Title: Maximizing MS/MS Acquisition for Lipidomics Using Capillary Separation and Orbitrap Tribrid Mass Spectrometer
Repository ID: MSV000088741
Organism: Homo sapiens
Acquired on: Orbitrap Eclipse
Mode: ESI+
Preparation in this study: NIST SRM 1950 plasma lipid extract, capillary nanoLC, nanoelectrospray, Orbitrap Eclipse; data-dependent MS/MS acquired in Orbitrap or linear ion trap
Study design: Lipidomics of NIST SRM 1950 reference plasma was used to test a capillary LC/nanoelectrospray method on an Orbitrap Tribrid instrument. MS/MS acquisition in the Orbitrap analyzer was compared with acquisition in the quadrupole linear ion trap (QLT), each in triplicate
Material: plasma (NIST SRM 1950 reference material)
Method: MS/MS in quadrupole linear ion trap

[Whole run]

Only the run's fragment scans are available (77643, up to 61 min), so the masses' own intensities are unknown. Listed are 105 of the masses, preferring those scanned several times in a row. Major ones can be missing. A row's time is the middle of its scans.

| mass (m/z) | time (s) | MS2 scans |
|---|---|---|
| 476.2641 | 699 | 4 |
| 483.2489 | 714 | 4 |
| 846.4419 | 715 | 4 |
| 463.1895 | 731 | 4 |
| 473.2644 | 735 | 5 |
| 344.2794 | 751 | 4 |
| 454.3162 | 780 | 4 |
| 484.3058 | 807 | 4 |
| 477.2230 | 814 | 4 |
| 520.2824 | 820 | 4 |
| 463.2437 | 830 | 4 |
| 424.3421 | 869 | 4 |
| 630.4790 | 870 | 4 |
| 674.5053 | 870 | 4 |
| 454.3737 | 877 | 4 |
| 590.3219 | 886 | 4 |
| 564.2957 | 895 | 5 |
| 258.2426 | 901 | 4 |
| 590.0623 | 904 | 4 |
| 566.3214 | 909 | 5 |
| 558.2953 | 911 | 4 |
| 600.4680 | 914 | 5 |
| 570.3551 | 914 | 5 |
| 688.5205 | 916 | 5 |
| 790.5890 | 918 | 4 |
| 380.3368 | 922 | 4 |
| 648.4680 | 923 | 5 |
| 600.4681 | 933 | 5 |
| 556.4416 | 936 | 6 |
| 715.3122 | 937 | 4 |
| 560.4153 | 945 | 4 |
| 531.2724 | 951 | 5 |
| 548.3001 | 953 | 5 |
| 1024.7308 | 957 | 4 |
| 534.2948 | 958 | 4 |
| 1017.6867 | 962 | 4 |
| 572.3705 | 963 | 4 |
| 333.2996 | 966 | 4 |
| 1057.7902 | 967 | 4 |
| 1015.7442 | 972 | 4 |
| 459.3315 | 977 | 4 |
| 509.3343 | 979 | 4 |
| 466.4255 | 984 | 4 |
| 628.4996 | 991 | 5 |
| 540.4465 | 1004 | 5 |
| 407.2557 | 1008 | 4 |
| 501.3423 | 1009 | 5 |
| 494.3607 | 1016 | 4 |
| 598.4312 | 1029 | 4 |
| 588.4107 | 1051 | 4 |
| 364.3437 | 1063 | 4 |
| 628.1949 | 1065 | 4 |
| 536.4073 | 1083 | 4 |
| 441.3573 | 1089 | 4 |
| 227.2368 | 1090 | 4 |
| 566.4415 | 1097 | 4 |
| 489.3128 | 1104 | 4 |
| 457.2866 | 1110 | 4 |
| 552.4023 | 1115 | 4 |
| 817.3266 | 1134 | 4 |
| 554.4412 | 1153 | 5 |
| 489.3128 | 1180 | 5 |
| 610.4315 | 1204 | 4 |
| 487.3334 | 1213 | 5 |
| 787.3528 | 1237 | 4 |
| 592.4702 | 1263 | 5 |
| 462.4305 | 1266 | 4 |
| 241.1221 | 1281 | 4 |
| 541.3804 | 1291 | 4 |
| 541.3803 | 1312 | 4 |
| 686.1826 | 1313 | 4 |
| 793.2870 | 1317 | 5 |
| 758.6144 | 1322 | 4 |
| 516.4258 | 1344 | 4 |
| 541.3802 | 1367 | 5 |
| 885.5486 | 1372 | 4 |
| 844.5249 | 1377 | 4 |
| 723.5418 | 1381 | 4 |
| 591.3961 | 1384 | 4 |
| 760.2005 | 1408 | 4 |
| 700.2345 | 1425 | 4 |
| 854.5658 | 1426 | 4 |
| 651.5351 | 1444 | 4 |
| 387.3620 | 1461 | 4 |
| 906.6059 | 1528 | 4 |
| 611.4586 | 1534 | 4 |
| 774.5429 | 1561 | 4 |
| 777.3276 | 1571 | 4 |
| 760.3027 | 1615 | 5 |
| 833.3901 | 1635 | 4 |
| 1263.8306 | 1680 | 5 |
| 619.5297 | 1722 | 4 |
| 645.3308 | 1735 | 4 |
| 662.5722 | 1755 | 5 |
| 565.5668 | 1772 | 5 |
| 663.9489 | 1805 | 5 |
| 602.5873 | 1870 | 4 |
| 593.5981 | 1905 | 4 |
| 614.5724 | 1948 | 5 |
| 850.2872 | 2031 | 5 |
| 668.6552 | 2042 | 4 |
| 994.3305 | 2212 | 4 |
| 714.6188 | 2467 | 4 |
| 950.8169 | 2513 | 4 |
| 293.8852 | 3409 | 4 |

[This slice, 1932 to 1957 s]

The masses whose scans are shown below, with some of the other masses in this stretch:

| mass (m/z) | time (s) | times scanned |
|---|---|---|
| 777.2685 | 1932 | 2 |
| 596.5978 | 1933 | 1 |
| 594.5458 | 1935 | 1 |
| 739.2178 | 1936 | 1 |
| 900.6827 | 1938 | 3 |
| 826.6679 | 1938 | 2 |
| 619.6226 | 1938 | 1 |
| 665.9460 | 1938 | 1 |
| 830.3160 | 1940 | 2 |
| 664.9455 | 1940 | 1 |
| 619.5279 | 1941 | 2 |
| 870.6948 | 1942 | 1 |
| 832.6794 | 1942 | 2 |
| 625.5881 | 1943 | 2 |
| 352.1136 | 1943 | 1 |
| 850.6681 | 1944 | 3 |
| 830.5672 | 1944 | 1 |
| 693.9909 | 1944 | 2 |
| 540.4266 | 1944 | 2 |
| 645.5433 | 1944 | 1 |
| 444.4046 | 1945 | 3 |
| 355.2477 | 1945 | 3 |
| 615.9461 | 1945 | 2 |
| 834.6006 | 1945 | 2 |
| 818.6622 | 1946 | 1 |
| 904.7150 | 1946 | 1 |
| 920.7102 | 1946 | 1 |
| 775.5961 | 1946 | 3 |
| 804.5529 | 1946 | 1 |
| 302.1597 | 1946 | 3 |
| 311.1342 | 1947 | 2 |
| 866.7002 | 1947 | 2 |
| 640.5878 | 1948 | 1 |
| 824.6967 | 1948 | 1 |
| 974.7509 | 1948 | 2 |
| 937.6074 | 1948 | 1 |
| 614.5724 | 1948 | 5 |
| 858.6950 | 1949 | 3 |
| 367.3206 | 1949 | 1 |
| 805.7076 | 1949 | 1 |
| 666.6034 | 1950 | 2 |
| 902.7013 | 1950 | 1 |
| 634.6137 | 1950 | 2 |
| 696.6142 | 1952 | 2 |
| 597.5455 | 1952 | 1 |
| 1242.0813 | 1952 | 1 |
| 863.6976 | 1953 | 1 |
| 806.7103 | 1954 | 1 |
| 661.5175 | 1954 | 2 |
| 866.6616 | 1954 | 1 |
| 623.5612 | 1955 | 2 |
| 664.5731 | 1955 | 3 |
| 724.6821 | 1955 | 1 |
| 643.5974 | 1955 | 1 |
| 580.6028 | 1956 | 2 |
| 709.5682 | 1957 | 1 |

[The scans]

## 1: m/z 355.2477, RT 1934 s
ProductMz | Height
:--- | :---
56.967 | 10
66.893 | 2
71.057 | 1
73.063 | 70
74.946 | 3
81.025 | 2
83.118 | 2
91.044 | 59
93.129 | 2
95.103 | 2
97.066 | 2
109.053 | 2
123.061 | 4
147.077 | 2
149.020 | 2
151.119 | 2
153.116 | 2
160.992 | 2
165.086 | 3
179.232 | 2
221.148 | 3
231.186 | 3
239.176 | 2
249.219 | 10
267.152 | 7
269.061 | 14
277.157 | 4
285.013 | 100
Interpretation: Likely siloxane background ion. This scan alone may not settle the call.

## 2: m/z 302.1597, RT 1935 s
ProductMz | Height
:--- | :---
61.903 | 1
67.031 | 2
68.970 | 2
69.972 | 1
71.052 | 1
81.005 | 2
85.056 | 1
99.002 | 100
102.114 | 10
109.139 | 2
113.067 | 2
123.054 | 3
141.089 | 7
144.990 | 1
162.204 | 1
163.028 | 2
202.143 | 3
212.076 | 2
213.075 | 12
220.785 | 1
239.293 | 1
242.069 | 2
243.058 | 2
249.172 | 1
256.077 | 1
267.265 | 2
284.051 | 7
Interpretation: Best ion formula, uncertain: C14H24NO6+. This scan alone may not settle the call. Much of the strong signal is not assigned to this ion.

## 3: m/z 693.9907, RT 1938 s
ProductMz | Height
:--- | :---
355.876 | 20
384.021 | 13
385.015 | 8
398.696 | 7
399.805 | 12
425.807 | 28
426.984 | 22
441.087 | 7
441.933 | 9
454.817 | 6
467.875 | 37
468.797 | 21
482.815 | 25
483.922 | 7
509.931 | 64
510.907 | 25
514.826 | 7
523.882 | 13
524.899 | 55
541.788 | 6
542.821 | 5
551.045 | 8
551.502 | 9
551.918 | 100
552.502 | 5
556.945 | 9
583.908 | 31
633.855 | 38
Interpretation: Likely inorganic or metal-containing ion.

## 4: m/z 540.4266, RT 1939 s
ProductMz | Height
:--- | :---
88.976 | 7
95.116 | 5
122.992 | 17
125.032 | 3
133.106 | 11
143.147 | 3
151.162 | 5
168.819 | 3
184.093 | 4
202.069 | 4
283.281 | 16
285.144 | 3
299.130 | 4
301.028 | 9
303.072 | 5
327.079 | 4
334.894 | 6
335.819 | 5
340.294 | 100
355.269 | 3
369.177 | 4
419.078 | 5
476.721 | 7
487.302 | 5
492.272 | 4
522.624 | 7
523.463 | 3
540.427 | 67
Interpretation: Best ion formula, uncertain: C31H58NO6+. This scan alone may not settle the call.

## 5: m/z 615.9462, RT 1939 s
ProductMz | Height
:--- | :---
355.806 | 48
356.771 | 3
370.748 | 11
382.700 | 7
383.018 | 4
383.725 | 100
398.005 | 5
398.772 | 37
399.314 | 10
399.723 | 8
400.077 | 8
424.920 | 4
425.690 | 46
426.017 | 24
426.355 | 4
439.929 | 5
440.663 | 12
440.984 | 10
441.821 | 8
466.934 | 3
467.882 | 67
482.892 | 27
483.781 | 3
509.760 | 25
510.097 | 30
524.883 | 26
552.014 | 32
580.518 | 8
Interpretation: Likely inorganic or metal-containing ion.

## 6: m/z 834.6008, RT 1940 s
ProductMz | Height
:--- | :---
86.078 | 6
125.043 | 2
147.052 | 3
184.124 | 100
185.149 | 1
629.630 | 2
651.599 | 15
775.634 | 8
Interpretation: Ion C48H85NO8P+, likely [M+H]+ of C48H84NO8P; structure open. This scan alone may not settle the call.

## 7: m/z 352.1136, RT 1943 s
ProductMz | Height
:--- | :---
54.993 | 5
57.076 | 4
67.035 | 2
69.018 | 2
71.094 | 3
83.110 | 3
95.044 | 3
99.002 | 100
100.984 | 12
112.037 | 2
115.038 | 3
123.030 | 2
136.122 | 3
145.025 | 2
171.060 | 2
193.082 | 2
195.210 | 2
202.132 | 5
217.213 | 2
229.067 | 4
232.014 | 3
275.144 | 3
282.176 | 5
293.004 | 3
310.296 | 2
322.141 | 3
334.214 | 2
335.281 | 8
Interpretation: Candidate ion formulas, none certain: C16H19FN3O3S+ 0.38.

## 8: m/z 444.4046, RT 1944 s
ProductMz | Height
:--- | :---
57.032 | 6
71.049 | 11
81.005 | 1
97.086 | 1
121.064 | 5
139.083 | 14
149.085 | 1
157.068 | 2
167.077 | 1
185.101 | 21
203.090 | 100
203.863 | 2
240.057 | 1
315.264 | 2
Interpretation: Composition C26H54NO4+; not identified further. This scan alone may not settle the call. Much of the strong signal is not assigned to this ion.

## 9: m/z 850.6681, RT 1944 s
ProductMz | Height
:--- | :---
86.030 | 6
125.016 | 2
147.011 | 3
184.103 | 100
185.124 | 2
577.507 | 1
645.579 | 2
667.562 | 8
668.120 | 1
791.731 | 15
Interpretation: Best ion formula, uncertain: C50H93NO7P+. Much of the strong signal is not assigned to this ion.

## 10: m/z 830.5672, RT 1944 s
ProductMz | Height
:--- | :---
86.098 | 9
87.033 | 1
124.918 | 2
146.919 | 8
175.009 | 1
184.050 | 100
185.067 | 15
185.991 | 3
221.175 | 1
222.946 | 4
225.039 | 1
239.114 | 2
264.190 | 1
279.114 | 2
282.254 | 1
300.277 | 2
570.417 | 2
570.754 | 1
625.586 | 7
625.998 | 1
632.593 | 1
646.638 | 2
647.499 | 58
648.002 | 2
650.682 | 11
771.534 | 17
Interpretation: Tentatively the lipid PC O-38:6;O (C46H82NO8P, [M+Na]+).
Peak assignments: m/z 625.586 C41H78NaO2+; m/z 185.067 C8H11NO4+•

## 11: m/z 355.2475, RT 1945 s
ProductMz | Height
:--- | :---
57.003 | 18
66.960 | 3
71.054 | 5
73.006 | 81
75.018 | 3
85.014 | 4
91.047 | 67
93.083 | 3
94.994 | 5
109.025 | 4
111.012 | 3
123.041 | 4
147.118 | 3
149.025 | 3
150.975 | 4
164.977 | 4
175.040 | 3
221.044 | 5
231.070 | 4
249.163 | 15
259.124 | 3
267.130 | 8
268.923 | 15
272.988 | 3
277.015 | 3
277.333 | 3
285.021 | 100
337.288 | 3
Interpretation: Likely siloxane background ion. This scan alone may not settle the call.

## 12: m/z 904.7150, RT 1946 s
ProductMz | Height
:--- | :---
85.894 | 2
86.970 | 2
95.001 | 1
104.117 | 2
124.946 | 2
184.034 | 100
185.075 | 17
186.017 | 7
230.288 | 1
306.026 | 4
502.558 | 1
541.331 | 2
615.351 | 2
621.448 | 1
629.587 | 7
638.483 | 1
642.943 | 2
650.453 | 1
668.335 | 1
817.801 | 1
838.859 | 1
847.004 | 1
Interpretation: Best ion formula, uncertain: C54H99NO7P+. This scan alone may not settle the call. Much of the strong signal is not assigned to this ion.

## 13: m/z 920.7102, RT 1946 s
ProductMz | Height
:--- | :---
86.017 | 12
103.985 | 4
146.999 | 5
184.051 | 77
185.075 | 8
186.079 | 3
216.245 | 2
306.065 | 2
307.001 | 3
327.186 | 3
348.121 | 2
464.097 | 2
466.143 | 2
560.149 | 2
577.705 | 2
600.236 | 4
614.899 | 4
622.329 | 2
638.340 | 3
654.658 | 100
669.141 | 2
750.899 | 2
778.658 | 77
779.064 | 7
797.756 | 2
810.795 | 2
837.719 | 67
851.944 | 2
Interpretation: Best ion formula, uncertain: C54H99NO8P+.
Peak assignments: m/z 837.719 C54H95NO5+•

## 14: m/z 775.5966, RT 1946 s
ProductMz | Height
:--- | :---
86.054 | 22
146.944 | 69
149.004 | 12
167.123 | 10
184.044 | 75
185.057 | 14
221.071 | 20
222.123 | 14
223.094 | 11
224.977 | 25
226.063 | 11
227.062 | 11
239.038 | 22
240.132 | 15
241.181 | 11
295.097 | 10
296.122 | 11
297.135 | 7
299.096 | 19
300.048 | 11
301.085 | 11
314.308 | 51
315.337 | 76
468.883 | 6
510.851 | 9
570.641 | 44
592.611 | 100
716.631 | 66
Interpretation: Best ion formula, uncertain: C42H84N2O8P+.

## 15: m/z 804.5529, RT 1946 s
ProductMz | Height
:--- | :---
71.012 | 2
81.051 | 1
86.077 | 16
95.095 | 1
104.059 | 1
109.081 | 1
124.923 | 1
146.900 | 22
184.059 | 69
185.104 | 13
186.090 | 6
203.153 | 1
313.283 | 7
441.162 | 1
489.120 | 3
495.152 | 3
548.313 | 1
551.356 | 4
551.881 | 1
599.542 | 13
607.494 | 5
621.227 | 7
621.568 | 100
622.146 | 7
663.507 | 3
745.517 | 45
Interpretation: Probably PC 38:7, C46H78NO8P, as [M+H]+. This scan alone may not settle the call.
Peak assignments: m/z 745.517 C44H74O7P+ (C2H5NO lost); m/z 599.542 C43H69N+•; m/z 186.090 C12H12NO+; m/z 184.059 C8H10NO4+

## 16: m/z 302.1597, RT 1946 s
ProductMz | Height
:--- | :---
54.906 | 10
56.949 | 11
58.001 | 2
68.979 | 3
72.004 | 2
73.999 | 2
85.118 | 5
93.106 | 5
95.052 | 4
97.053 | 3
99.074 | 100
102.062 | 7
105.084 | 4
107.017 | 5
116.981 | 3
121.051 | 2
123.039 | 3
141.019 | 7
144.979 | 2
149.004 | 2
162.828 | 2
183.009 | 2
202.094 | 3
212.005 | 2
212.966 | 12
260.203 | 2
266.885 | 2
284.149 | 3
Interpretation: Composition C14H24NO6+; not identified further. This scan alone may not settle the call. Much of the strong signal is not assigned to this ion.

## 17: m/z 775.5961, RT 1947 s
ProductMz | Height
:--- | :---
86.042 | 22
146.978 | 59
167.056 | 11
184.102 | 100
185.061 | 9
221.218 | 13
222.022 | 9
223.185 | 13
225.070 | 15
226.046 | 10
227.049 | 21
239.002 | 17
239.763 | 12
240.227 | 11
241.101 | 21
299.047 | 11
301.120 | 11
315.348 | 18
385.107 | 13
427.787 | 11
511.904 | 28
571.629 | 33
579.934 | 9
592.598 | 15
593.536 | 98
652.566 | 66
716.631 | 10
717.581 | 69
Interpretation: Best ion formula, uncertain: C42H84N2O8P+.

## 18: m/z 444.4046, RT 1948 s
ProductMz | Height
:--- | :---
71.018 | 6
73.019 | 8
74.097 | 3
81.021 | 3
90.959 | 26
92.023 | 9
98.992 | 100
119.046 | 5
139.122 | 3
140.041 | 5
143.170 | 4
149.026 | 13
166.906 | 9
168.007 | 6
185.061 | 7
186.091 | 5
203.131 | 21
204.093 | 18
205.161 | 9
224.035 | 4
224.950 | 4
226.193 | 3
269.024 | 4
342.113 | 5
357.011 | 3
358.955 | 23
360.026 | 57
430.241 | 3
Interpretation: Best ion formula, uncertain: C26H54NO4+. Much of the strong signal is not assigned to this ion.

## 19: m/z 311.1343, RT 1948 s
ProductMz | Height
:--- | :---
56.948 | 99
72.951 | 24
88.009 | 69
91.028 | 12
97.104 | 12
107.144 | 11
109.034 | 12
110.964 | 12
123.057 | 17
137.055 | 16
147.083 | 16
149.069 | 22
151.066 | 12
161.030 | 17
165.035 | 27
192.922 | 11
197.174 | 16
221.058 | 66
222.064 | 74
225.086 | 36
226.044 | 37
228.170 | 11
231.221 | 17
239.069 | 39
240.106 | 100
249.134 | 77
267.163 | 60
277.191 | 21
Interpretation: Likely siloxane background ion. This scan alone may not settle the call.

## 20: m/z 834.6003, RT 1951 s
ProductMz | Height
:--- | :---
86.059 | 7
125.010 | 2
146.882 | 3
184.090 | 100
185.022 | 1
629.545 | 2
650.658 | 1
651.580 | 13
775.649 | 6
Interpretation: Best ion formula, uncertain: C48H85NO8P+.

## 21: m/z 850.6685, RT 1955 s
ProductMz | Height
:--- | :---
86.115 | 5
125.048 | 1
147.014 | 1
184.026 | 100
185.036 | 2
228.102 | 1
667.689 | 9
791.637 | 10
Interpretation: Tentatively the lipid PC O-40:2 (C48H94NO7P, [M+Na]+). Another ion of the same compound would help confirm this.

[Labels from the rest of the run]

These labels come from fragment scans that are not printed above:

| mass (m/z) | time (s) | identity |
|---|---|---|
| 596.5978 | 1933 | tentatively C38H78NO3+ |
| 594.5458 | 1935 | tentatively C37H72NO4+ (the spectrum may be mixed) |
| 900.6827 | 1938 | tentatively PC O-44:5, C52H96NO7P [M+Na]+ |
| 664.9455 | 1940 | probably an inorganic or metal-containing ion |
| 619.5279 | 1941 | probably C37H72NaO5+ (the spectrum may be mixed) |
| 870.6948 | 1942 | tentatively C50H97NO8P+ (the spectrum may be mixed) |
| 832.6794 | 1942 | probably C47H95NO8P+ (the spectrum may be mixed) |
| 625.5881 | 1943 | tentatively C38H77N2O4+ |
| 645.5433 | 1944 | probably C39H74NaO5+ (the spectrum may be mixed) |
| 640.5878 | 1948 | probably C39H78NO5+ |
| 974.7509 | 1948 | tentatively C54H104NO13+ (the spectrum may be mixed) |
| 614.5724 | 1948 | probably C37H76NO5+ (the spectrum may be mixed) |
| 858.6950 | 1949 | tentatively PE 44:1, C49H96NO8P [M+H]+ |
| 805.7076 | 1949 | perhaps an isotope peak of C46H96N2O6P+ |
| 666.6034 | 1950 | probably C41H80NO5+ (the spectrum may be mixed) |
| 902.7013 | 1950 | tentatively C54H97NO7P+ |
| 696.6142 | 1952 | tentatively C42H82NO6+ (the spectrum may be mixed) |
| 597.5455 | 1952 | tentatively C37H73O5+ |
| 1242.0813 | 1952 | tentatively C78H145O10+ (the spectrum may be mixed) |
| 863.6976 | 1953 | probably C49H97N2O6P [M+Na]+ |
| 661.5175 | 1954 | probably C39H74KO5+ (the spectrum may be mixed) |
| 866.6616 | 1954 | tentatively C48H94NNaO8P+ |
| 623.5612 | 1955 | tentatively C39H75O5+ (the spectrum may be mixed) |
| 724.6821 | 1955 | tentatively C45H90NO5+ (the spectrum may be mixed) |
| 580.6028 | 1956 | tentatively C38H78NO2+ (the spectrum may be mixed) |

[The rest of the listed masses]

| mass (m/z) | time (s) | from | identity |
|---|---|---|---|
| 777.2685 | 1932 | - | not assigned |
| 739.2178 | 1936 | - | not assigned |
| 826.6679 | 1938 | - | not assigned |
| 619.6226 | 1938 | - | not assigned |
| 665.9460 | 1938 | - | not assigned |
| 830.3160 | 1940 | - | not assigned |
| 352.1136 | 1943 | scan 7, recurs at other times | not assigned (perhaps background, or a peak's tail) |
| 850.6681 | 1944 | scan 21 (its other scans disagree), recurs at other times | tentatively PC O-40:2, C48H94NO7P [M+Na]+ (perhaps background, or a peak's tail) |
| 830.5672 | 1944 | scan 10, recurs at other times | tentatively PC O-38:6;O, C46H82NO8P [M+Na]+ (perhaps background, or a peak's tail) |
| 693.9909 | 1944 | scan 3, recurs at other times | probably an inorganic or metal-containing ion (perhaps background, or a peak's tail) |
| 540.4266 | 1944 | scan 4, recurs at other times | tentatively C31H58NO6+ (perhaps background, or a peak's tail) |
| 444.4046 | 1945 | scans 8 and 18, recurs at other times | probably C26H54NO4+ (the spectrum may be mixed) (perhaps background, or a peak's tail) |
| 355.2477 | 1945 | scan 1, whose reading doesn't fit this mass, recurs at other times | not assigned (perhaps background, or a peak's tail) |
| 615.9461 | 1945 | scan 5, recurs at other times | probably an inorganic or metal-containing ion (perhaps background, or a peak's tail) |
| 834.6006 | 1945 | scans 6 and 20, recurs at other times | probably C48H84NO8P [M+H]+ (perhaps background, or a peak's tail) |
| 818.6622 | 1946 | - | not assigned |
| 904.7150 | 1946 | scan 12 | tentatively C54H99NO7P+ (the spectrum may be mixed) |
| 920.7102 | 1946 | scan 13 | tentatively C54H99NO8P+ |
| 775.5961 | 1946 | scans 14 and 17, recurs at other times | tentatively C42H84N2O8P+ (perhaps background, or a peak's tail) |
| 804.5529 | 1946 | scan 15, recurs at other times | likely PC 38:7, C46H78NO8P [M+H]+ (perhaps background, or a peak's tail) |
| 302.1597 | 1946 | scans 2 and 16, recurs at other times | tentatively C14H24NO6+ (the spectrum may be mixed) (perhaps background, or a peak's tail) |
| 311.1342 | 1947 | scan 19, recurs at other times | probably a siloxane background ion (perhaps background, or a peak's tail) |
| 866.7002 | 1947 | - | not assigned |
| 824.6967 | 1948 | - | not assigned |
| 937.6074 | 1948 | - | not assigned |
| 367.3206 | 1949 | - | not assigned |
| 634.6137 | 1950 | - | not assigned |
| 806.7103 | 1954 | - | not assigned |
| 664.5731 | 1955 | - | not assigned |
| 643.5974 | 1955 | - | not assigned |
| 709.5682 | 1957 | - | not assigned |